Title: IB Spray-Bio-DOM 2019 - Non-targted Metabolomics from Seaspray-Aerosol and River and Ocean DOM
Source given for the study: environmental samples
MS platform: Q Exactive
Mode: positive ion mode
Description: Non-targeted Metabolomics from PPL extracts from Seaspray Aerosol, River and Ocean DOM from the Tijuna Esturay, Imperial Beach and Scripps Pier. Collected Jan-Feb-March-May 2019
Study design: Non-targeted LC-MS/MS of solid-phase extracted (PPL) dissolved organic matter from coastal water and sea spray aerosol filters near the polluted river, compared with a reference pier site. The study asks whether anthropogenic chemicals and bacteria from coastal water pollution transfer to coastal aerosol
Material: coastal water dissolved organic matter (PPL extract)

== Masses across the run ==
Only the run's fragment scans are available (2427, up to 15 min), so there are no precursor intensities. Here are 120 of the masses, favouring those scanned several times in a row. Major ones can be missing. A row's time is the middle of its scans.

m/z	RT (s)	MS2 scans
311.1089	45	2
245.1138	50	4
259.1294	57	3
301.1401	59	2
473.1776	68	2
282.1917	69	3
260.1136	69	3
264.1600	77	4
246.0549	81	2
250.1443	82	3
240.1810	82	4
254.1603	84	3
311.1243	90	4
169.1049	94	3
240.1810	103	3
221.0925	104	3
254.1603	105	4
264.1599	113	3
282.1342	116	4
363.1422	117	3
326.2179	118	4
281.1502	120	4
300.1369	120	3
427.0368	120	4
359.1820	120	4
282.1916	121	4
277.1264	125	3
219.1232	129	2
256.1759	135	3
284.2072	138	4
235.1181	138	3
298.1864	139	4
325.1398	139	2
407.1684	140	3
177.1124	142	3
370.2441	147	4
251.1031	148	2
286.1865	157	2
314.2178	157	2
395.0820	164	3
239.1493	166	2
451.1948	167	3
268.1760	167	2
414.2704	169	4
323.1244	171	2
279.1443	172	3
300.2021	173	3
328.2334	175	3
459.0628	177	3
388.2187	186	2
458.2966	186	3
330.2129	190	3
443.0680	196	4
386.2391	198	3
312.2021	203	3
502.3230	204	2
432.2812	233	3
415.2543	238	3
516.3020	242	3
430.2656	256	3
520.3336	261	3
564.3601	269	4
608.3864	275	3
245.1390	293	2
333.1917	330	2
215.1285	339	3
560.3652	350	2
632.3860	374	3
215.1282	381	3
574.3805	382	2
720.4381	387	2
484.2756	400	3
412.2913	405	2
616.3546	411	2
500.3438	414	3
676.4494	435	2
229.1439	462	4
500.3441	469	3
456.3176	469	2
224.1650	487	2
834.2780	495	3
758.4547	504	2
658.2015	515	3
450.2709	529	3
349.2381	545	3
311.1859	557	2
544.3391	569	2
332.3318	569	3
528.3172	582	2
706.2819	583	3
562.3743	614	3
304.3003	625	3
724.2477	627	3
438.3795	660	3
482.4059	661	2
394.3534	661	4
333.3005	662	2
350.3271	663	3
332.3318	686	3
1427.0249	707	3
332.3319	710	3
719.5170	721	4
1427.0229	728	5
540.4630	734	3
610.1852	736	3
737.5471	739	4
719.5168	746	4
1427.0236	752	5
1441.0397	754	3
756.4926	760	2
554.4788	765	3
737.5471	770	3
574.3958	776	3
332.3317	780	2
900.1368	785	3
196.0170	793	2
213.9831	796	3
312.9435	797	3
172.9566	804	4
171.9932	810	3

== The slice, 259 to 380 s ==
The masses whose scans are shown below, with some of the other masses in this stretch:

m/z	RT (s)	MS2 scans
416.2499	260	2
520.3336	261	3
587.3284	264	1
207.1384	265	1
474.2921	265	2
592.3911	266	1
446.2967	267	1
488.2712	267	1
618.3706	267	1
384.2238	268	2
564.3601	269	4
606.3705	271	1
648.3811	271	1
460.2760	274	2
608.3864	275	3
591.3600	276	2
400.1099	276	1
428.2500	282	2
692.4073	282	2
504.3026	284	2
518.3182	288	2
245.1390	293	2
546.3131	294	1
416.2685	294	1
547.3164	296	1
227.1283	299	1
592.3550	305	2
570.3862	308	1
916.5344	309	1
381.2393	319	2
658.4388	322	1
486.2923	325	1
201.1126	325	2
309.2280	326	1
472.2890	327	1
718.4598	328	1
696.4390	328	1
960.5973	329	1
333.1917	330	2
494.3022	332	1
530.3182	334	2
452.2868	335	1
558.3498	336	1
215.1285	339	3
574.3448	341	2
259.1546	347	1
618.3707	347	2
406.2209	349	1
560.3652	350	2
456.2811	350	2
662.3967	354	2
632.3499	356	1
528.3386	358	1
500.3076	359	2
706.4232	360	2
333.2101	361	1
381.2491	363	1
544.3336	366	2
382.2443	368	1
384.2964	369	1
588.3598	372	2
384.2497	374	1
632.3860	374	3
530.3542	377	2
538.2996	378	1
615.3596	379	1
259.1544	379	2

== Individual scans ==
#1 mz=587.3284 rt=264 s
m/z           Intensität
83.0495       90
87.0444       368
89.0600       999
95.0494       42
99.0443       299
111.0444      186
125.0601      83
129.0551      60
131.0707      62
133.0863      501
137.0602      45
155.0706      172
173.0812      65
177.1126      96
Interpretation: Ion formula C26H51O14+; adduct and structure open. Estimated probability 0.97.
Peaks: 83.0495 = C5H7O+ | 87.0444 = C4H7O2+ | 89.0600 = C4H9O2+ | 95.0494 = C6H7O+ | 99.0443 = C5H7O2+ | 111.0444 = C6H7O2+ | 125.0601 = C7H9O2+ | 129.0551 = C6H9O3+ | 131.0707 = C6H11O3+ | 137.0602 = C8H9O2+ | 155.0706 = C8H11O3+ | 173.0812 = C8H13O4+ | 177.1126 = C8H17O4+

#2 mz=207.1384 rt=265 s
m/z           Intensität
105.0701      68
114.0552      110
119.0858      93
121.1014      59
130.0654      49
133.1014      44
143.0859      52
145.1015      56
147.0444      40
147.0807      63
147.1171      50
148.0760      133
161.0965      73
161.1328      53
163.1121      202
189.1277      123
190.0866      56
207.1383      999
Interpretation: Ion formula C13H19O2+; adduct and structure open. Estimated probability 1.00.
Peaks: 105.0701 = C8H9+ | 119.0858 = C9H11+ (C4H8O2 lost) | 121.1014 = C9H13+ (C4H6O2 lost) | 143.0859 = C11H11+ | 145.1015 = C11H13+ (C2H6O2 lost) | 147.0807 = C10H11O+ (C3H8O lost) | 147.1171 = C11H15+ (C2H4O2 lost) | 161.0965 = C11H13O+ (C2H6O lost) | 161.1328 = C12H17+ (CH2O2 lost) | 163.1121 = C11H15O+ (C2H4O lost) | 189.1277 = C13H17O+ (H2O lost) | 207.1383 = precursor

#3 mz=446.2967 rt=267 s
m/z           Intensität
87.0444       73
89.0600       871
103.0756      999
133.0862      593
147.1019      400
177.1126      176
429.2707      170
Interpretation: C19H44NO10+; most likely C19H40O10 as [M+NH4]+. No structure assigned. Estimated probability 0.98. Class: Organooxygen compounds.
Peaks: 87.0444 = C4H7O2+ | 89.0600 = C4H9O2+ | 103.0756 = C5H11O2+ | 147.1019 = C7H15O3+ | 177.1126 = C8H17O4+ | 429.2707 = C19H41O10+ (NH3 lost)
Structure candidates for C19H40O10 [M+NH4]+, most likely first: 50% nonaethylene glycol monomethyl ether, COCCOCCOCCOCCOCCOCCOCCOCCOCCO | 50% something else

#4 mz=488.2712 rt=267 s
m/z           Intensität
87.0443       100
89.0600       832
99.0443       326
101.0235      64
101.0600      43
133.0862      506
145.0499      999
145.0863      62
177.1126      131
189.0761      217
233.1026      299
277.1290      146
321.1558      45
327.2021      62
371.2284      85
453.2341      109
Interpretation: C20H42NO12+; most likely C20H38O12 as [M+NH4]+. No structure assigned. Estimated probability 1.00.
Peaks: 87.0443 = C4H7O2+ | 89.0600 = C4H9O2+ | 99.0443 = C5H7O2+ | 101.0235 = C4H5O3+ | 101.0600 = C5H9O2+ | 145.0499 = C6H9O4+ | 145.0863 = C7H13O3+ | 177.1126 = C8H17O4+ | 189.0761 = C8H13O5+ | 233.1026 = C10H17O6+ | 327.2021 = C14H31O8+ | 371.2284 = C16H35O9+ | 453.2341 = C20H37O11+ (H2O + NH3 lost)
Structure candidates for C20H38O12 [M+NH4]+, most likely first: 19% O=C(O)CCC(=O)OCCOCCOCCOCCOCCOCCOCCOCCO (in silico) | 81% something else

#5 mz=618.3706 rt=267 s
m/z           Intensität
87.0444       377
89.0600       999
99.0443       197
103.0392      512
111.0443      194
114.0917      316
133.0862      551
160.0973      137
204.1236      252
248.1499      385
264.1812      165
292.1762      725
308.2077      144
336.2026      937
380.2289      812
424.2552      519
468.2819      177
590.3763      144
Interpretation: Tentative composition C27H56NO14+. Estimated probability 0.84. Class: Carboxylic acids and derivatives.
Peaks: 87.0444 = C4H7O2+ | 89.0600 = C4H9O2+ | 99.0443 = C5H7O2+ | 103.0392 = C4H7O3+ | 111.0443 = C6H7O2+ | 114.0917 = C6H12NO+ | 160.0973 = C7H14NO3+ | 204.1236 = C9H18NO4+ | 248.1499 = C11H22NO5+ | 264.1812 = C12H26NO5+ | 292.1762 = C13H26NO6+ | 308.2077 = C14H30NO6+ | 336.2026 = C15H30NO7+ | 380.2289 = C17H34NO8+ | 424.2552 = C19H38NO9+ | 468.2819 = C21H42NO10+ | 590.3763 = C26H56NO13+ (CO lost)

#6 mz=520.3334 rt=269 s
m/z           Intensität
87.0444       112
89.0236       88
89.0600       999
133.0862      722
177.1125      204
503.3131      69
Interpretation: C22H46O12, seen as [M+NH4]+. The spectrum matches undecaethylene glycol, OCCOCCOCCOCCOCCOCCOCCOCCOCCOCCOCCO (MSI level 2). Compound class: Organic oxygen compounds / Organooxygen compounds.
Peaks: 87.0444 = C4H7O2+ | 89.0600 = C4H9O2+ | 177.1125 = C8H17O4+

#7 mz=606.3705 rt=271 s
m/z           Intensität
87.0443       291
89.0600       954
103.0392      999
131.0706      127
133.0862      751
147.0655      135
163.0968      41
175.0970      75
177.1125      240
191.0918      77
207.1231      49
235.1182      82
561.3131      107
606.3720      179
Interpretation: C26H56NO14+; most likely C26H52O14 as [M+NH4]+. No structure assigned. Estimated probability 0.99.
Peaks: 87.0443 = C4H7O2+ | 89.0600 = C4H9O2+ | 103.0392 = C4H7O3+ | 131.0706 = C6H11O3+ | 147.0655 = C6H11O4+ | 163.0968 = C7H15O4+ | 175.0970 = C8H15O4+ | 177.1125 = C8H17O4+ | 191.0918 = C8H15O5+ | 207.1231 = C9H19O5+ | 235.1182 = C10H19O6+ | 561.3131 = C24H49O14+ (C2H7N lost) | 606.3720 = precursor
Structure candidates for C26H52O14 [M+NH4]+, most likely first: 11% CCOC(=O)COCCOCCOCCOCCOCCOCCOCCOCCOCCOCCOCCO (in silico) | 6% COC(=O)CCOCCOCCOCCOCCOCCOCCOCCOCCOCCOCCOCCO | 83% something else

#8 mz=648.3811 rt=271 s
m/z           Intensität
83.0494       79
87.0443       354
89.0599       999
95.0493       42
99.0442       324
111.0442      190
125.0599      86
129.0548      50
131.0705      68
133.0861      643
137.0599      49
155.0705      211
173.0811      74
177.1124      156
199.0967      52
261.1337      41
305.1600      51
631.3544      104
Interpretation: C28H58NO15+; most likely C28H54O15 as [M+NH4]+. No structure assigned. Estimated probability 0.97.
Peaks: 83.0494 = C5H7O+ | 87.0443 = C4H7O2+ | 89.0599 = C4H9O2+ | 95.0493 = C6H7O+ | 99.0442 = C5H7O2+ | 111.0442 = C6H7O2+ | 125.0599 = C7H9O2+ | 129.0548 = C6H9O3+ | 131.0705 = C6H11O3+ | 137.0599 = C8H9O2+ | 155.0705 = C8H11O3+ | 173.0811 = C8H13O4+ | 177.1124 = C8H17O4+ | 199.0967 = C10H15O4+ | 261.1337 = C12H21O6+ | 305.1600 = C14H25O7+ | 631.3544 = C28H55O15+ (NH3 lost)
Structure candidates for C28H54O15 [M+NH4]+, most likely first: 14% OCCOCCOCCOCCOCCOCCOC1COC2C(OCCOCCOCCOCCOCCO)COC12 (in silico) | 86% something else

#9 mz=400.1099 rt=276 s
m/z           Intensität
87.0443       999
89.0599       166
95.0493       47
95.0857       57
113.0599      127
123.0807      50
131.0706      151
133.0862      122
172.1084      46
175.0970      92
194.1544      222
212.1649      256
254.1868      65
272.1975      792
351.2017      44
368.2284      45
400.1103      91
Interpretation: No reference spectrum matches. No confident formula. Fragments with one fitting formula: 131.0706 C6H11O3+, 123.0807 C8H11O+, 113.0599 C6H9O2+, 95.0857 C7H11+, 89.0599 C4H9O2+, 87.0443 C4H7O2+. Often a marker: 89.0599 (polyethylene glycol unit); isomers are possible.

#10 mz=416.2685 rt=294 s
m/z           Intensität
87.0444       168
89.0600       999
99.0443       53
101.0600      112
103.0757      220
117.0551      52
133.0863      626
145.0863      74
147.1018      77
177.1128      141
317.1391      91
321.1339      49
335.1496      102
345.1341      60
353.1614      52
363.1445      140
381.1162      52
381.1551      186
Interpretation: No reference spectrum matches. No confident formula. Fragments with one fitting formula: 147.1018 C7H15O3+, 145.0863 C7H13O3+, 117.0551 C5H9O3+, 103.0757 C5H11O2+, 101.0600 C5H9O2+, 99.0443 C5H7O2+, 89.0600 C4H9O2+, 87.0444 C4H7O2+. Often a marker: 89.0600 (polyethylene glycol unit); isomers are possible.

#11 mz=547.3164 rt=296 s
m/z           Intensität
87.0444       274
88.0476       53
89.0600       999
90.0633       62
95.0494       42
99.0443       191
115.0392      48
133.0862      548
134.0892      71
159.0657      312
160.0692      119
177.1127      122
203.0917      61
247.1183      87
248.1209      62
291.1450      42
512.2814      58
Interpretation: Tentative composition C23H48NO13+. The selected precursor is its M+1 isotope peak. Estimated probability 0.75.

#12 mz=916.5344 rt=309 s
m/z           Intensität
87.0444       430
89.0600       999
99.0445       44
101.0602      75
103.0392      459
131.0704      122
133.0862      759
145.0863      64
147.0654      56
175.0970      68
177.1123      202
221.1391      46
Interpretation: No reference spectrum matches. No confident formula. Fragments with one fitting formula: 147.0654 C6H11O4+, 145.0863 C7H13O3+, 131.0704 C6H11O3+, 103.0392 C4H7O3+, 101.0602 C5H9O2+, 89.0600 C4H9O2+, 87.0444 C4H7O2+. Often a marker: 89.0600 (polyethylene glycol unit); isomers are possible.

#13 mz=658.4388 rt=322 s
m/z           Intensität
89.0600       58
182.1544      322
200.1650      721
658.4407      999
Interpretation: Tentative composition C31H64NO13+. The call may need more than this one scan. Estimated probability 0.56.
Peaks: 89.0600 = C4H9O2+ | 182.1544 = C11H20NO+ | 200.1650 = C11H22NO2+ | 658.4407 = precursor

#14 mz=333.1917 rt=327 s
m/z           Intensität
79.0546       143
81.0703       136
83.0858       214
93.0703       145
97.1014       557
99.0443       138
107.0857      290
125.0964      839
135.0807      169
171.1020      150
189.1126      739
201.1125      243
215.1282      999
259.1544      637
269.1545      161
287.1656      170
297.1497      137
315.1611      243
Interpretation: Tentative composition C16H29O7+. Estimated probability 0.72.
Peaks: 79.0546 = C6H7+ | 81.0703 = C6H9+ | 83.0858 = C6H11+ | 93.0703 = C7H9+ | 97.1014 = C7H13+ | 99.0443 = C5H7O2+ | 107.0857 = C8H11+ | 125.0964 = C8H13O+ | 135.0807 = C9H11O+ | 171.1020 = C9H15O3+ | 189.1126 = C9H17O4+ | 201.1125 = C10H17O4+ | 215.1282 = C11H19O4+ | 259.1544 = C13H23O5+ (C3H6O2 lost)

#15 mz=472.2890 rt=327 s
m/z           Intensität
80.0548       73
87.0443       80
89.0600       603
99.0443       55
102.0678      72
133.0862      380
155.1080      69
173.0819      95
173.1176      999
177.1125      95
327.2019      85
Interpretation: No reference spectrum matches. Formula candidates: C22H43NNaO8+ 0.14. Fragments with one fitting formula: 173.1176 C9H17O3+, 99.0443 C5H7O2+, 89.0600 C4H9O2+, 87.0443 C4H7O2+. Often a marker: 89.0600 (polyethylene glycol unit); isomers are possible.

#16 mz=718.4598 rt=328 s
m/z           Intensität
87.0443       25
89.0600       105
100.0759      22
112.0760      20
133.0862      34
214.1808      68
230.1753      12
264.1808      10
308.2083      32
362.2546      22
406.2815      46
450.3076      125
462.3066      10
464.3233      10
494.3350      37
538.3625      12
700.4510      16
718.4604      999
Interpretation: Tentative composition C33H68NO15+. The call may need more than this one scan. Estimated probability 0.54.
Peaks: 87.0443 = C4H7O2+ | 89.0600 = C4H9O2+ | 214.1808 = C12H24NO2+ | 230.1753 = C12H24NO3+ | 264.1808 = C12H26NO5+ | 308.2083 = C14H30NO6+ | 362.2546 = C18H36NO6+ | 406.2815 = C20H40NO7+ | 450.3076 = C22H44NO8+ | 464.3233 = C23H46NO8+ | 494.3350 = C24H48NO9+ | 700.4510 = C33H66NO14+ (H2O lost) | 718.4604 = precursor

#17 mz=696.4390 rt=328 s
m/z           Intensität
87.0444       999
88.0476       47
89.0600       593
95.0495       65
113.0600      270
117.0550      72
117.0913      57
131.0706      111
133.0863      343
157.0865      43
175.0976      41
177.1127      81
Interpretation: [M+NH4]+ of C30H62O16; best candidate, uncertain: HO-PEG15-OH, OCCOCCOCCOCCOCCOCCOCCOCCOCCOCCOCCOCCOCCOCCOCCO. Estimated probability 0.54.
Peaks: 87.0444 = C4H7O2+ | 89.0600 = C4H9O2+ | 95.0495 = C6H7O+ | 113.0600 = C6H9O2+ | 117.0550 = C5H9O3+ | 117.0913 = C6H13O2+ | 131.0706 = C6H11O3+ | 157.0865 = C8H13O3+ | 175.0976 = C8H15O4+ | 177.1127 = C8H17O4+
Structure candidates for C30H62O16 [M+NH4]+, most likely first: 54% HO-PEG15-OH, OCCOCCOCCOCCOCCOCCOCCOCCOCCOCCOCCOCCOCCOCCOCCO | 3% COC(COCCOCCOCCOCCOCCOCCOCCOCCOCCOCCOCCOCCOCCO)OC (in silico) | 43% something else

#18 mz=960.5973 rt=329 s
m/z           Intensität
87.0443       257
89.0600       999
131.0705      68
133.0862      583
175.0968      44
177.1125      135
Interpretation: [M+NH4]+ of C42H86O22, probably OCCOCCOCCOCCOCCOCCOCCOCCOCCOCCOCCOCCOCCOCCOCCOCCOCCOCCOCCOCCOCCO. Estimated probability 0.77. Class: Organooxygen compounds.
Peaks: 87.0443 = C4H7O2+ | 89.0600 = C4H9O2+ | 131.0705 = C6H11O3+ | 175.0968 = C8H15O4+ | 177.1125 = C8H17O4+
Structure candidates for C42H86O22 [M+NH4]+, most likely first: 77% OCCOCCOCCOCCOCCOCCOCCOCCOCCOCCOCCOCCOCCOCCOCCOCCOCCOCCOCCOCCOCCO | 23% something else

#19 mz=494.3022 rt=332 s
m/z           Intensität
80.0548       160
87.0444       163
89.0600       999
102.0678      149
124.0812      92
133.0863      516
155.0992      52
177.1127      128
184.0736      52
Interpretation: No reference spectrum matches. No confident formula. Fragments with one fitting formula: 89.0600 C4H9O2+, 87.0444 C4H7O2+. Often a marker: 89.0600 (polyethylene glycol unit); isomers are possible.

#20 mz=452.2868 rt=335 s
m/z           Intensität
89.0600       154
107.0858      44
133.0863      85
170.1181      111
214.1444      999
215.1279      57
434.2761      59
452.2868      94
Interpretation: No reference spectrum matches. Formula candidates: C21H42NO9+ 0.83; C22H46NO4S2+ 0.11. Under C21H42NO9+: fragments: 434.2761 C21H40NO8+, 215.1279 C11H19O4+, 214.1444 C11H20NO3+, 170.1181 C9H16NO2+, 107.0858 C8H11+, 89.0600 C4H9O2+.

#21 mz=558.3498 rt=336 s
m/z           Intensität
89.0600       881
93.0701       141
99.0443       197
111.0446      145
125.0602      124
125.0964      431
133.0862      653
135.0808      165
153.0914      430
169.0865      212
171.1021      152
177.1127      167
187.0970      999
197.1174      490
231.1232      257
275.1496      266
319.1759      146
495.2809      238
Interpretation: C25H52NO12+; most likely C25H48O12 as [M+NH4]+. No structure assigned. Estimated probability 0.81.
Peaks: 89.0600 = C4H9O2+ | 93.0701 = C7H9+ | 99.0443 = C5H7O2+ | 111.0446 = C6H7O2+ | 125.0602 = C7H9O2+ | 125.0964 = C8H13O+ | 135.0808 = C9H11O+ | 153.0914 = C9H13O2+ | 169.0865 = C9H13O3+ | 171.1021 = C9H15O3+ | 177.1127 = C8H17O4+ | 187.0970 = C9H15O4+ | 197.1174 = C11H17O3+ | 231.1232 = C11H19O5+ | 275.1496 = C13H23O6+ | 495.2809 = C23H43O11+

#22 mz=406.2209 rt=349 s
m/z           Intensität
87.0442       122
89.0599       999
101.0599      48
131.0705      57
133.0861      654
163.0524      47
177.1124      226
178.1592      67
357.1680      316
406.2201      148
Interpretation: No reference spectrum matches. Formula candidates: C20H33NNaO6+ 0.09. Fragments with one fitting formula: 131.0705 C6H11O3+, 89.0599 C4H9O2+, 87.0442 C4H7O2+. Often a marker: 89.0599 (polyethylene glycol unit); isomers are possible.

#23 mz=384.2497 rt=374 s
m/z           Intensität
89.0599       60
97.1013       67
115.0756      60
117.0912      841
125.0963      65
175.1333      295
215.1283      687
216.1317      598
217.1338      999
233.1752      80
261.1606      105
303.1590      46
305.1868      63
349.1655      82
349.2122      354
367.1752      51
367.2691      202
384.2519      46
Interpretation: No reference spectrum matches. Formula candidates: C19H34N3O5+ 0.50. Top candidate: [M+H]+ of C19H33N3O5. Under C19H34N3O5+: peaks explained: 349.2122 C19H29N2O4+, 305.1868 C17H25N2O3+, 233.1752 C12H25O4+, 215.1283 C11H19O4+, 175.1333 C9H19O3+, 125.0963 C8H13O+, 117.0912 C6H13O2+, 115.0756 C6H11O2+, 97.1013 C7H13+. Losses from the precursor: H2O + NH3 to 349.2122.

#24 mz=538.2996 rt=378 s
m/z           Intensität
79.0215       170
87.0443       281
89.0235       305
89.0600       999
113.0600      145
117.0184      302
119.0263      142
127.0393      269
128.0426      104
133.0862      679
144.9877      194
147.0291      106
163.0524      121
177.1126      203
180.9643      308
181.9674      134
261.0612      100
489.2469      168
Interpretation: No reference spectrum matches. No confident formula. Fragments with one fitting formula: 147.0291 C5H7O5+, 127.0393 C6H7O3+, 117.0184 C4H5O4+, 113.0600 C6H9O2+, 89.0600 C4H9O2+, 89.0235 C3H5O3+, 87.0443 C4H7O2+. Often a marker: 89.0600 (polyethylene glycol unit); isomers are possible.

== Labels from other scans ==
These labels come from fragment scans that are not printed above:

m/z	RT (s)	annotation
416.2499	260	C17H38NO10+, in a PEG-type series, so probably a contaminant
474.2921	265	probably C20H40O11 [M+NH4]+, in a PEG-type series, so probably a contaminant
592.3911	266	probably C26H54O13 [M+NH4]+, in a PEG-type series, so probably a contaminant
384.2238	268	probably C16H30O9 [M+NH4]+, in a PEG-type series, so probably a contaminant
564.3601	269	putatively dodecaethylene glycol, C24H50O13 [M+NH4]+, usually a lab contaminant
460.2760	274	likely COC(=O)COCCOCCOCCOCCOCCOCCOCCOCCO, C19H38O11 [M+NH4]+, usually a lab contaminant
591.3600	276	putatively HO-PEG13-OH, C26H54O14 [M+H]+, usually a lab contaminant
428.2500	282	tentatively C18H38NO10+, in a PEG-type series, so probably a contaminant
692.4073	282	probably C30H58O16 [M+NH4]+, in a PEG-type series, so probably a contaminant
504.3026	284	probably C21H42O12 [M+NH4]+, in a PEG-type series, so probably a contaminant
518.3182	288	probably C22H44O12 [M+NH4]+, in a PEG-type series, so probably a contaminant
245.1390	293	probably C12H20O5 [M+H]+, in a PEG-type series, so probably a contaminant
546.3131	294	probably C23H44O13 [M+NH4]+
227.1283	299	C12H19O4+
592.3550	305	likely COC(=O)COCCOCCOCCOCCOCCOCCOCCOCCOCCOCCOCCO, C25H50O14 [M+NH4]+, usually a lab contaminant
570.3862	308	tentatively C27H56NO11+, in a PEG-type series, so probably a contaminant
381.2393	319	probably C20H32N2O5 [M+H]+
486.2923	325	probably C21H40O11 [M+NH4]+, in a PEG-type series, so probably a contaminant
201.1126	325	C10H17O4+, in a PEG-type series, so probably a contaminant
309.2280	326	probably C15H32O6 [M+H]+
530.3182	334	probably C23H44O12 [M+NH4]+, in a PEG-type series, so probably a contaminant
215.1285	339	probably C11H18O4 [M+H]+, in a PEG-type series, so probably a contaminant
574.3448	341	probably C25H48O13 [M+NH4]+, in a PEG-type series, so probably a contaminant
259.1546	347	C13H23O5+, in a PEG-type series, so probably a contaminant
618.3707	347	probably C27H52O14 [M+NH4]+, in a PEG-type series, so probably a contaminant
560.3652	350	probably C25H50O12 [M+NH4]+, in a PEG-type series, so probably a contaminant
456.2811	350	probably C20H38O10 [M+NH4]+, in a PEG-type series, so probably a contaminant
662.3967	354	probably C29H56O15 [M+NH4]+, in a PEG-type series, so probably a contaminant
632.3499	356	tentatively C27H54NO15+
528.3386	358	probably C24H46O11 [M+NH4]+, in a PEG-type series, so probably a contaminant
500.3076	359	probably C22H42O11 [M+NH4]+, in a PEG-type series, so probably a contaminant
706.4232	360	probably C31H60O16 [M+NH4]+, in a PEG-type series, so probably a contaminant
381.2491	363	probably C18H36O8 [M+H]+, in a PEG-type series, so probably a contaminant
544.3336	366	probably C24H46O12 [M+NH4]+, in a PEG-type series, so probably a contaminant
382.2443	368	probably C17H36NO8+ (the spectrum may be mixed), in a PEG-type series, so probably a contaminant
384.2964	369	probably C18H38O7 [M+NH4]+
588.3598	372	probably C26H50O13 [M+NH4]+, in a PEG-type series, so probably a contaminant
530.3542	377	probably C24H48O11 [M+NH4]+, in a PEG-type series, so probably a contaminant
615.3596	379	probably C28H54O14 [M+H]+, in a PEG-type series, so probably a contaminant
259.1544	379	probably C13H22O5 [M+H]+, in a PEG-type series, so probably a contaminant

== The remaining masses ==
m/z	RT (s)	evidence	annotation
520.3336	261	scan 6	putatively undecaethylene glycol, C22H46O12 [M+NH4]+, usually a lab contaminant
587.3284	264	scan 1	C26H51O14+, in a PEG-type series, so probably a contaminant
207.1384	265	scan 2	C13H19O2+
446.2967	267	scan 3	probably C19H40O10 [M+NH4]+, in a PEG-type series, so probably a contaminant
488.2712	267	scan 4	probably C20H38O12 [M+NH4]+, in a PEG-type series, so probably a contaminant
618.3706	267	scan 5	tentatively C27H56NO14+, in a PEG-type series, so probably a contaminant
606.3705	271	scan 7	probably C26H52O14 [M+NH4]+, in a PEG-type series, so probably a contaminant
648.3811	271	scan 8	probably C28H54O15 [M+NH4]+, in a PEG-type series, so probably a contaminant
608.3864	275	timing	probably [M+NH4]+ of the molecule that gives 591.3600 (putatively HO-PEG13-OH), usually a lab contaminant
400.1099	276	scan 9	unassigned
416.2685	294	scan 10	unassigned
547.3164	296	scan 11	perhaps an isotope peak of C23H48NO13+
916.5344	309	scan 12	unassigned
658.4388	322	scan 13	tentatively C31H64NO13+, in a PEG-type series, so probably a contaminant
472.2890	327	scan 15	unassigned
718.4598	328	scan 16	tentatively C33H68NO15+
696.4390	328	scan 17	tentatively HO-PEG15-OH, C30H62O16 [M+NH4]+, usually a lab contaminant
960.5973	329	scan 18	likely OCCOCCOCCOCCOCCOCCOCCOCCOCCOCCOCCOCCOCCOCCOCCOCCOCCOCCOCCOCCOCCO, C42H86O22 [M+NH4]+, usually a lab contaminant
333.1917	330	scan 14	tentatively C16H29O7+, in a PEG-type series, so probably a contaminant
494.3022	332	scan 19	unassigned
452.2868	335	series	likely an ethoxylated polymer, in a series 44.026 Da apart in neutral mass
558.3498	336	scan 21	probably C25H48O12 [M+NH4]+
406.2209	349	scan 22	unassigned
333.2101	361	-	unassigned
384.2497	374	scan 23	unassigned
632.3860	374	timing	probably [M+NH4]+ of the molecule that gives 615.3596 (C28H54O14), in a PEG-type series, so probably a contaminant
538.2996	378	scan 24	unassigned

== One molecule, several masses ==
- At 276 s, 2 masses probably come from one molecule, putatively HO-PEG13-OH (C26H54O14), usually a lab contaminant: 591.3600 [M+H]+ and 608.3864 [M+NH4]+.
- At 379 s, 2 masses probably come from one molecule, C28H54O14, in a PEG-type series, so probably a contaminant: 615.3596 [M+H]+ and 632.3860 [M+NH4]+.